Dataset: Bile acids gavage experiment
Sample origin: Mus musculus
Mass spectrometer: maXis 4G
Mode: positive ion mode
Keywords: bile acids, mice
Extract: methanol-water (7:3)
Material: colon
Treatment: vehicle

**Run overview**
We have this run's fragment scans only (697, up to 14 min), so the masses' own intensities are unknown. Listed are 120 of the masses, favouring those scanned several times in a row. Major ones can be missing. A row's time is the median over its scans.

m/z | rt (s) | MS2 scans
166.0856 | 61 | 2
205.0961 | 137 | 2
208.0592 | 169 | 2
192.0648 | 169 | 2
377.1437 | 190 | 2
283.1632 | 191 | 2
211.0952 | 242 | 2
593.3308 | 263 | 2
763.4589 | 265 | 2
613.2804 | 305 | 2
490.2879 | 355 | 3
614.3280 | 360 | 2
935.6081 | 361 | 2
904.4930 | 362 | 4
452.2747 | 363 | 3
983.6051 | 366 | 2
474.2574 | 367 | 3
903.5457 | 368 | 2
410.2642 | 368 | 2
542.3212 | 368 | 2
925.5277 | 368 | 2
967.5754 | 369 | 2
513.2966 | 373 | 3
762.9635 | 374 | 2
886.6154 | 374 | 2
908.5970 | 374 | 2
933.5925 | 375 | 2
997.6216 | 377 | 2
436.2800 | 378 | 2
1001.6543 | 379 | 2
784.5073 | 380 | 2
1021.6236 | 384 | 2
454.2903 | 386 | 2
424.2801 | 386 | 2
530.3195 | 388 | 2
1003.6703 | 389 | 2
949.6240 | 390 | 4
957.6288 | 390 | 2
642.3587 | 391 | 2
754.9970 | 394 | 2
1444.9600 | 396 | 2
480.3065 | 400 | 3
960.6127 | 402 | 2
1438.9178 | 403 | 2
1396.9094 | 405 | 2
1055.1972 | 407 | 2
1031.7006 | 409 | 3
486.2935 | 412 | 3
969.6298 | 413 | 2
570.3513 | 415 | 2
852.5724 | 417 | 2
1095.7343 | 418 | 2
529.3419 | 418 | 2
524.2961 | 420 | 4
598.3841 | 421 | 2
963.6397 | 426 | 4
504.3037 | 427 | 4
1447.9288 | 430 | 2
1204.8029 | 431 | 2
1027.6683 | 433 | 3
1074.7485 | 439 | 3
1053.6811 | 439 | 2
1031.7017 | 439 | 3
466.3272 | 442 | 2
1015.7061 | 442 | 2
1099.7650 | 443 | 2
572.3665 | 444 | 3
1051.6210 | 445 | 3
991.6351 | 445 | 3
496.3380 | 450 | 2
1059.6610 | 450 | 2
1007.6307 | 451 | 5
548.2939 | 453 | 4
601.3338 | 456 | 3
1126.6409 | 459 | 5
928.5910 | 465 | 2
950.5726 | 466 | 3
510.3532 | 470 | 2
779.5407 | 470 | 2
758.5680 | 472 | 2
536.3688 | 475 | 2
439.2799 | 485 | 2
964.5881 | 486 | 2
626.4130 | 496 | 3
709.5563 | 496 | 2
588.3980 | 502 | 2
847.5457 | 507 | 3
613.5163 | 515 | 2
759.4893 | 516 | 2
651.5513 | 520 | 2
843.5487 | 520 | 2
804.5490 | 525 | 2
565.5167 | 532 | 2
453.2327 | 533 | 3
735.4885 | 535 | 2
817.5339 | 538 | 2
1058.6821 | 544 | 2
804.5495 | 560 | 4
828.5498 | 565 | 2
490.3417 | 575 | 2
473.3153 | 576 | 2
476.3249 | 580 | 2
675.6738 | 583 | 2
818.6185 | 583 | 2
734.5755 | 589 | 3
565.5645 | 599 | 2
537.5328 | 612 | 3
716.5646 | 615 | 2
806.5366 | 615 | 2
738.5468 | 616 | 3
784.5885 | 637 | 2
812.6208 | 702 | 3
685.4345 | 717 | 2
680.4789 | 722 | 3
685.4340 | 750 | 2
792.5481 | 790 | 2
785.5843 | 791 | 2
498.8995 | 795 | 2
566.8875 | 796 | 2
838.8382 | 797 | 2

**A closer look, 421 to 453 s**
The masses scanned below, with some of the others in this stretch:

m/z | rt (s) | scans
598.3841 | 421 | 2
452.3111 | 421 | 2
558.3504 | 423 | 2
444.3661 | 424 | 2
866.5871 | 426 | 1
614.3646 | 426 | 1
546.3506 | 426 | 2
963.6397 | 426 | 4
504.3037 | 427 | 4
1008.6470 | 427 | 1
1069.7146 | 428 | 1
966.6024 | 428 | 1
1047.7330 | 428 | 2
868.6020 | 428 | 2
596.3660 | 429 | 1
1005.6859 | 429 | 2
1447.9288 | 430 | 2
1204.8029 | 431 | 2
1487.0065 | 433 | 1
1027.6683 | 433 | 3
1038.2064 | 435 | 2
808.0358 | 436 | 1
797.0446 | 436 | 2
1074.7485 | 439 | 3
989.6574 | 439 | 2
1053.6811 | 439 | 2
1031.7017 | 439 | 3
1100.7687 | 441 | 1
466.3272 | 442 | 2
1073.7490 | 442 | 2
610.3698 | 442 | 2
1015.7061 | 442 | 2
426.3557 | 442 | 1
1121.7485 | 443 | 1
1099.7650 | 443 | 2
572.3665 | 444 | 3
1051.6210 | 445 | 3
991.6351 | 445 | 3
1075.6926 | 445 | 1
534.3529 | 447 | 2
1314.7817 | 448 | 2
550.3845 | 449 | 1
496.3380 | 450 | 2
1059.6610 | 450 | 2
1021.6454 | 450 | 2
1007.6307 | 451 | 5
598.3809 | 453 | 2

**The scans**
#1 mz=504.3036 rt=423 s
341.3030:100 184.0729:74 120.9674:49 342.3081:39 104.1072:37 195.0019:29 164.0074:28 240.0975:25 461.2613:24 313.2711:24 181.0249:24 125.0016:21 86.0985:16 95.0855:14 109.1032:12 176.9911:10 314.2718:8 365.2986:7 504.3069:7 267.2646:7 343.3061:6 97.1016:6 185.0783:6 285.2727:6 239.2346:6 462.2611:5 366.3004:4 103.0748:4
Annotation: Probably LPE 18:0, C23H48NO7P, as [M+Na]+.
Peak formulas, by exact mass: 504.3069 = precursor | 462.2611 = C20H42NNaO7P+ (C3H6 lost) | 461.2613 = C21H43NaO7P+ (C2H5N lost) | 366.3004 = C22H40NO3+ | 341.3030 = C21H41O3+ | 195.0019 = C3H9NaO6P+ | 164.0074 = C2H8NNaO4P+ | 120.9674 = C2H2O4P+ | 104.1072 = C5H14NO+ | 103.0748 = C5H11O2+ | 97.1016 = C7H13+ | 95.0855 = C7H11+

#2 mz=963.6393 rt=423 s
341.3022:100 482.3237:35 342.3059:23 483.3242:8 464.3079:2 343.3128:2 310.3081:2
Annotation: Appears at about the same time as scan 1, and together they fit one molecule, C23H48NO7P, as [M+Na]+ there and [2M+H]+ here. The ion is then C46H97N2O14P2+.

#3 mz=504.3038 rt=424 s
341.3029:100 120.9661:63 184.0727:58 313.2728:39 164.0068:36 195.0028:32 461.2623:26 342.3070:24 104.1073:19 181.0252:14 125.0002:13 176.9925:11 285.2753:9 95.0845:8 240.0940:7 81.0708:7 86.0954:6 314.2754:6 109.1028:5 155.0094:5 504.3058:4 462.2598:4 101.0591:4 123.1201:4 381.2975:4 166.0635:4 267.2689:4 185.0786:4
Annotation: Probably LPE 18:0, C23H48NO7P, as [M+Na]+.
Peak formulas, by exact mass: 504.3058 = precursor | 462.2598 = C20H42NNaO7P+ (C3H6 lost) | 461.2623 = C21H43NaO7P+ (C2H5N lost) | 381.2975 = C21H42NaO4+ | 341.3029 = C21H41O3+ | 313.2728 = C19H37O3+ | 195.0028 = C3H9NaO6P+ | 176.9925 = C3H7NaO5P+ | 104.1073 = C5H14NO+ | 101.0591 = C5H9O2+ | 95.0845 = C7H11+ | 86.0954 = C5H12N+

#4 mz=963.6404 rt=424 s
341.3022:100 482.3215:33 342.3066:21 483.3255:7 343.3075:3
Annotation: Elutes with scan 1, and together they fit one molecule, C23H48NO7P, as [M+Na]+ there and [2M+H]+ here. That would make the ion C46H97N2O14P2+.

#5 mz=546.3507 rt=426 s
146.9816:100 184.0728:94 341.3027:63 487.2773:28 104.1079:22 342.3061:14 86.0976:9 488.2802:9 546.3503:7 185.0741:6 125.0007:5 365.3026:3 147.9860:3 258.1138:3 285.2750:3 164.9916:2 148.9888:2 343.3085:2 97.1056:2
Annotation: The ion is C26H54NNaO7P+. Likely class: Glycerophospholipids.
Peak formulas, by exact mass: 546.3503 = precursor | 487.2773 = C23H45NaO7P+ (C3H9N lost) | 146.9816 = C2H5NaO4P+ | 104.1079 = C5H14NO+

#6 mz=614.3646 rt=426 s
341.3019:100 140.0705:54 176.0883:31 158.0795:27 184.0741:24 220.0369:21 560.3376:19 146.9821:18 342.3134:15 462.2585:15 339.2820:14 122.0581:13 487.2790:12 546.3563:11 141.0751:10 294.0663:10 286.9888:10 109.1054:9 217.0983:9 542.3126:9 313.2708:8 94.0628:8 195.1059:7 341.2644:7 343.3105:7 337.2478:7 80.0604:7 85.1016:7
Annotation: Best ion formula, uncertain: C28H57NO11P+. Another ion of the same compound would help confirm this.

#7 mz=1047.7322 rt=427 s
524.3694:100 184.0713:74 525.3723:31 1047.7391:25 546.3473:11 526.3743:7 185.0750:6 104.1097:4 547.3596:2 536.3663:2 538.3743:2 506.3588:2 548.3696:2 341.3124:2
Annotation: Best ion formula, uncertain: C52H109N2O14P2+. A better scan would help confirm this. Some main peaks are unassigned, so the spectrum may be mixed.

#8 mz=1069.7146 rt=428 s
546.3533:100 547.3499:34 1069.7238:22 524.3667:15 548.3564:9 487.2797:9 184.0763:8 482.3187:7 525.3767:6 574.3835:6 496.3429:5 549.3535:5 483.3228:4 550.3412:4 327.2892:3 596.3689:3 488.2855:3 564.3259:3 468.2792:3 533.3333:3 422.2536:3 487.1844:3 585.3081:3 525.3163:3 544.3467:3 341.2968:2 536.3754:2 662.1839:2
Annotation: The ion is C52H108N2NaO14P2+. Some main peaks are unassigned, so the spectrum may be mixed.

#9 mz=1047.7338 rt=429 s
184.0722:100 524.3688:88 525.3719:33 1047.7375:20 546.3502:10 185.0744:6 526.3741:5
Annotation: Best ion formula, uncertain: C52H109N2O14P2+. Some main peaks are unassigned, so the spectrum may be mixed.

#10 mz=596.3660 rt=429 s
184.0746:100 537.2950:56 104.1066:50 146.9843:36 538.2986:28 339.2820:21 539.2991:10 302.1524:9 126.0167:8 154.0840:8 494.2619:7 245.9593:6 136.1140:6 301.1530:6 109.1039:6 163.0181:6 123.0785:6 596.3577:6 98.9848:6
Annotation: The ion is C30H56NNaO7P+.
Peak formulas, by exact mass: 537.2950 = C27H47NaO7P+ (C3H9N lost) | 494.2619 = C24H42NNaO6P+ | 301.1530 = C13H27NaO4P+ | 154.0840 = C6H13NNaO2+ | 146.9843 = C4H4O4P+ | 126.0167 = C3H5NNaO3+ | 123.0785 = C6H12NaO+ | 104.1066 = C5H14NO+

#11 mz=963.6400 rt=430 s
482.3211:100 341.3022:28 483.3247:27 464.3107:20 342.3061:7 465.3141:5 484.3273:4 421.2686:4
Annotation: Elutes with scan 1, and together they fit one molecule, C23H48NO7P, as [M+Na]+ there and [2M+H]+ here. So this ion is probably C46H97N2O14P2+.
Peak formulas, by exact mass: 464.3107 = C23H47NO6P+

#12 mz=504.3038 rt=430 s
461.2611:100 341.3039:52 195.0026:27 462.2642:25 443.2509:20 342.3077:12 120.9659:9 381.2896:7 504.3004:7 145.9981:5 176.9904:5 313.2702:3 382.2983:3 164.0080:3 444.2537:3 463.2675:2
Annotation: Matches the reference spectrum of LPE 18:0: C23H48NO7P, ion [M+Na]+.
Peak formulas, by exact mass: 504.3004 = precursor | 461.2611 = C21H43NaO7P+ (C2H5N lost) | 443.2509 = C21H41NaO6P+ (C2H7NO lost) | 341.3039 = C21H41O3+ | 195.0026 = C3H9NaO6P+ | 164.0080 = C2H8NNaO4P+ | 145.9981 = C2H6NNaO3P+

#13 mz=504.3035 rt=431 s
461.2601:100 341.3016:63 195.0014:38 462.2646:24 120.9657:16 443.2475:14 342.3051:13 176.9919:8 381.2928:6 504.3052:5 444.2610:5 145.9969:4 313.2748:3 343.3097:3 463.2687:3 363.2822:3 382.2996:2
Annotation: The ion is C23H48NNaO7P+. A better scan would help confirm this.

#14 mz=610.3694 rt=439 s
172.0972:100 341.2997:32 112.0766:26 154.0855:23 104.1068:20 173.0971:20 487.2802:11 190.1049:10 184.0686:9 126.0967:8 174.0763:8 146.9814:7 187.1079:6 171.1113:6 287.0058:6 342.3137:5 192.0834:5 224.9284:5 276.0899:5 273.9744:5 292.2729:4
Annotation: Likely formula C29H56NO10P ([M+H]+, ion C29H57NO10P+).
Peak formulas, by exact mass: 174.0763 = C7H12NO4+ | 172.0972 = C8H14NO3+ | 154.0855 = C8H12NO2+ | 104.1068 = C5H14NO+
Structure candidates for C29H56NO10P [M+H]+, most likely first: CCCCCCCCCCCCCCCCCC(=O)OCC(O)COP(=O)(O)OCC(NC(=O)CCCC)C(=O)O (0.24) | CCCCCCCCCCCCCCCCCC(=O)OCC(O)COP(=O)(O)OCCNC(=O)CCCCC(=O)O (in silico) (0.03) | something else (0.73)

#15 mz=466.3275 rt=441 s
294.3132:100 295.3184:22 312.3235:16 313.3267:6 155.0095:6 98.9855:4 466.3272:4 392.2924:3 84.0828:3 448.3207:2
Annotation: The ion is C23H49NO6P+. A better scan would help confirm this.

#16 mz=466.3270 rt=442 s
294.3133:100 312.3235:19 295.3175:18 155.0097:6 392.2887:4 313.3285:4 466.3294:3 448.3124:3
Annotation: The ion is C23H49NO6P+. A better scan would help confirm this.

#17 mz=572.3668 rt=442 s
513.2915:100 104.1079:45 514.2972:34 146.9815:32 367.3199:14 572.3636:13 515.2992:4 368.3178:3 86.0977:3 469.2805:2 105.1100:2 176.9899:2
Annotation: The ion is C28H56NNaO7P+. A better scan would help confirm this.

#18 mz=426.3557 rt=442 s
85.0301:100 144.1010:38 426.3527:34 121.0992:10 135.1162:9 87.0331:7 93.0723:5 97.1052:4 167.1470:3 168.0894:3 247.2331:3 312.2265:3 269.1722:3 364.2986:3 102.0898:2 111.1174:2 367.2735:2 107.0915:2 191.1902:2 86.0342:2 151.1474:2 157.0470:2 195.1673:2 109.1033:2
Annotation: The ion is C25H48NO4+. A better scan would help confirm this. Some main peaks are unassigned, so the spectrum may be mixed.

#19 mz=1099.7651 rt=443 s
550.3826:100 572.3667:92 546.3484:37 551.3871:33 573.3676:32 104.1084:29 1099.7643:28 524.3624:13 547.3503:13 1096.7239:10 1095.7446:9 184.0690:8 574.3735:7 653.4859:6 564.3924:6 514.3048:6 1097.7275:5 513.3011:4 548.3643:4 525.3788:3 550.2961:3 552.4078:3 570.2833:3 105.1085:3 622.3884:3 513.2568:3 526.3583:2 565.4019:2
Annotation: The ion is C56H113N2O14P2+. Another ion of the same compound would help confirm this. Some main peaks are unassigned, so the spectrum may be mixed.

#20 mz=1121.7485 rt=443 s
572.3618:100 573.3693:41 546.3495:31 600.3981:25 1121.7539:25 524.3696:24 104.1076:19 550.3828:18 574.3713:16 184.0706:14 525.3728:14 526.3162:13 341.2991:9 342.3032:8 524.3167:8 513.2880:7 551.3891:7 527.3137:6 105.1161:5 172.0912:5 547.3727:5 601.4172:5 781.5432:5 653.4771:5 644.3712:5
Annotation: Best ion formula, uncertain: C56H112N2NaO14P2+. Another ion of the same compound would help confirm this. Some main peaks are unassigned, so the spectrum may be mixed.

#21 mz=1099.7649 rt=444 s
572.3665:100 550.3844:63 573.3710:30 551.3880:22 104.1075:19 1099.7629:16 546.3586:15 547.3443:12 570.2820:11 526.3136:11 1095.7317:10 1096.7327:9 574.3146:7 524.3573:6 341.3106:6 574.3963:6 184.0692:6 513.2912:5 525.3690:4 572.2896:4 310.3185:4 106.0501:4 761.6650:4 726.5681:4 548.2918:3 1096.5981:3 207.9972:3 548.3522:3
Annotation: The ion is C56H113N2O14P2+. Another ion of the same compound would help confirm this. Some main peaks are unassigned, so the spectrum may be mixed.

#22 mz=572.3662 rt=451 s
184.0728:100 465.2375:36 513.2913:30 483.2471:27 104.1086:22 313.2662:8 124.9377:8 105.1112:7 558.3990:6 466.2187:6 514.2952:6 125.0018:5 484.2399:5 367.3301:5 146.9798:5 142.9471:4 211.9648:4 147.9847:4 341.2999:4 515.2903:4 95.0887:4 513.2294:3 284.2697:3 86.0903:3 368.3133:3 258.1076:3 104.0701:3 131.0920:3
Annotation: Best ion formula, uncertain: C28H56NNaO7P+. A better scan would help confirm this.

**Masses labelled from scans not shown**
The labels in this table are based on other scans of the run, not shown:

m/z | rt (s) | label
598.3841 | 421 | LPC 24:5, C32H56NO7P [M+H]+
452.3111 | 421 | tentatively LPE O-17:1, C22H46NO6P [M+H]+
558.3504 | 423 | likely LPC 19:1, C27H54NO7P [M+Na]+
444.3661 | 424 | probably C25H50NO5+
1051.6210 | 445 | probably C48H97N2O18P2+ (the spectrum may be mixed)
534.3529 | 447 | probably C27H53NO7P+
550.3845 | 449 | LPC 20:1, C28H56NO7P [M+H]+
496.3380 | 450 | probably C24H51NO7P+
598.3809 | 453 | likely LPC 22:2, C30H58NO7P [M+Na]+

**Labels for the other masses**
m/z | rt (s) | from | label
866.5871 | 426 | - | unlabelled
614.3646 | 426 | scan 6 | tentatively C28H57NO11P+
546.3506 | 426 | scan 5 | C26H54NNaO7P+
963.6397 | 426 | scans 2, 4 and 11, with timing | probably [2M+H]+ of the molecule that gives 504.3037 (likely LPE 18:0)
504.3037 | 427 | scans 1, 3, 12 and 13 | likely LPE 18:0, C23H48NO7P [M+Na]+
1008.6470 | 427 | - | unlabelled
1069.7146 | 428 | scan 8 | probably C52H108N2NaO14P2+ (the spectrum may be mixed)
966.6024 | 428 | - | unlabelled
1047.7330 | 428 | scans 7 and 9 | tentatively C52H109N2O14P2+ (the spectrum may be mixed)
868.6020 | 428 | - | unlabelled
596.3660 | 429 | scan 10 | C30H56NNaO7P+
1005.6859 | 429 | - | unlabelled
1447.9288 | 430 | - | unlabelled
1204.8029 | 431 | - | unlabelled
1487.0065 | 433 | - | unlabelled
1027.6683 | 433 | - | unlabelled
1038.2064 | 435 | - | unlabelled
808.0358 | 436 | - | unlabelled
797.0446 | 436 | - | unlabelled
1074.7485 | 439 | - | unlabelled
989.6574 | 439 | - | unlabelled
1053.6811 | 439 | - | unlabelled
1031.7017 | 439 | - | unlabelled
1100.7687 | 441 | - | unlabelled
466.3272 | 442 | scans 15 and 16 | probably C23H49NO6P+
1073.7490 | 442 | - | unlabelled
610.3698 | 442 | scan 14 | probably C29H56NO10P [M+H]+
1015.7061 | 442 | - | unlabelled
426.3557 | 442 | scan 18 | probably C25H48NO4+ (the spectrum may be mixed)
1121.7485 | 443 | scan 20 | tentatively C56H112N2NaO14P2+ (the spectrum may be mixed)
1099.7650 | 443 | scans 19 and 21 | probably C56H113N2O14P2+ (the spectrum may be mixed)
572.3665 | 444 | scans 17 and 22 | probably C28H56NNaO7P+
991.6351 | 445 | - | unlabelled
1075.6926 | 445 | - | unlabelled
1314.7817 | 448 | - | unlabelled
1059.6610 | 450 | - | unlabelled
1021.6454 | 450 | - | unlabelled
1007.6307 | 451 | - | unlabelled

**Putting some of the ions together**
- At 427 s, 2 masses probably come from one molecule, likely LPE 18:0 (C23H48NO7P): 504.3037 [M+Na]+ and 963.6397 [2M+H]+.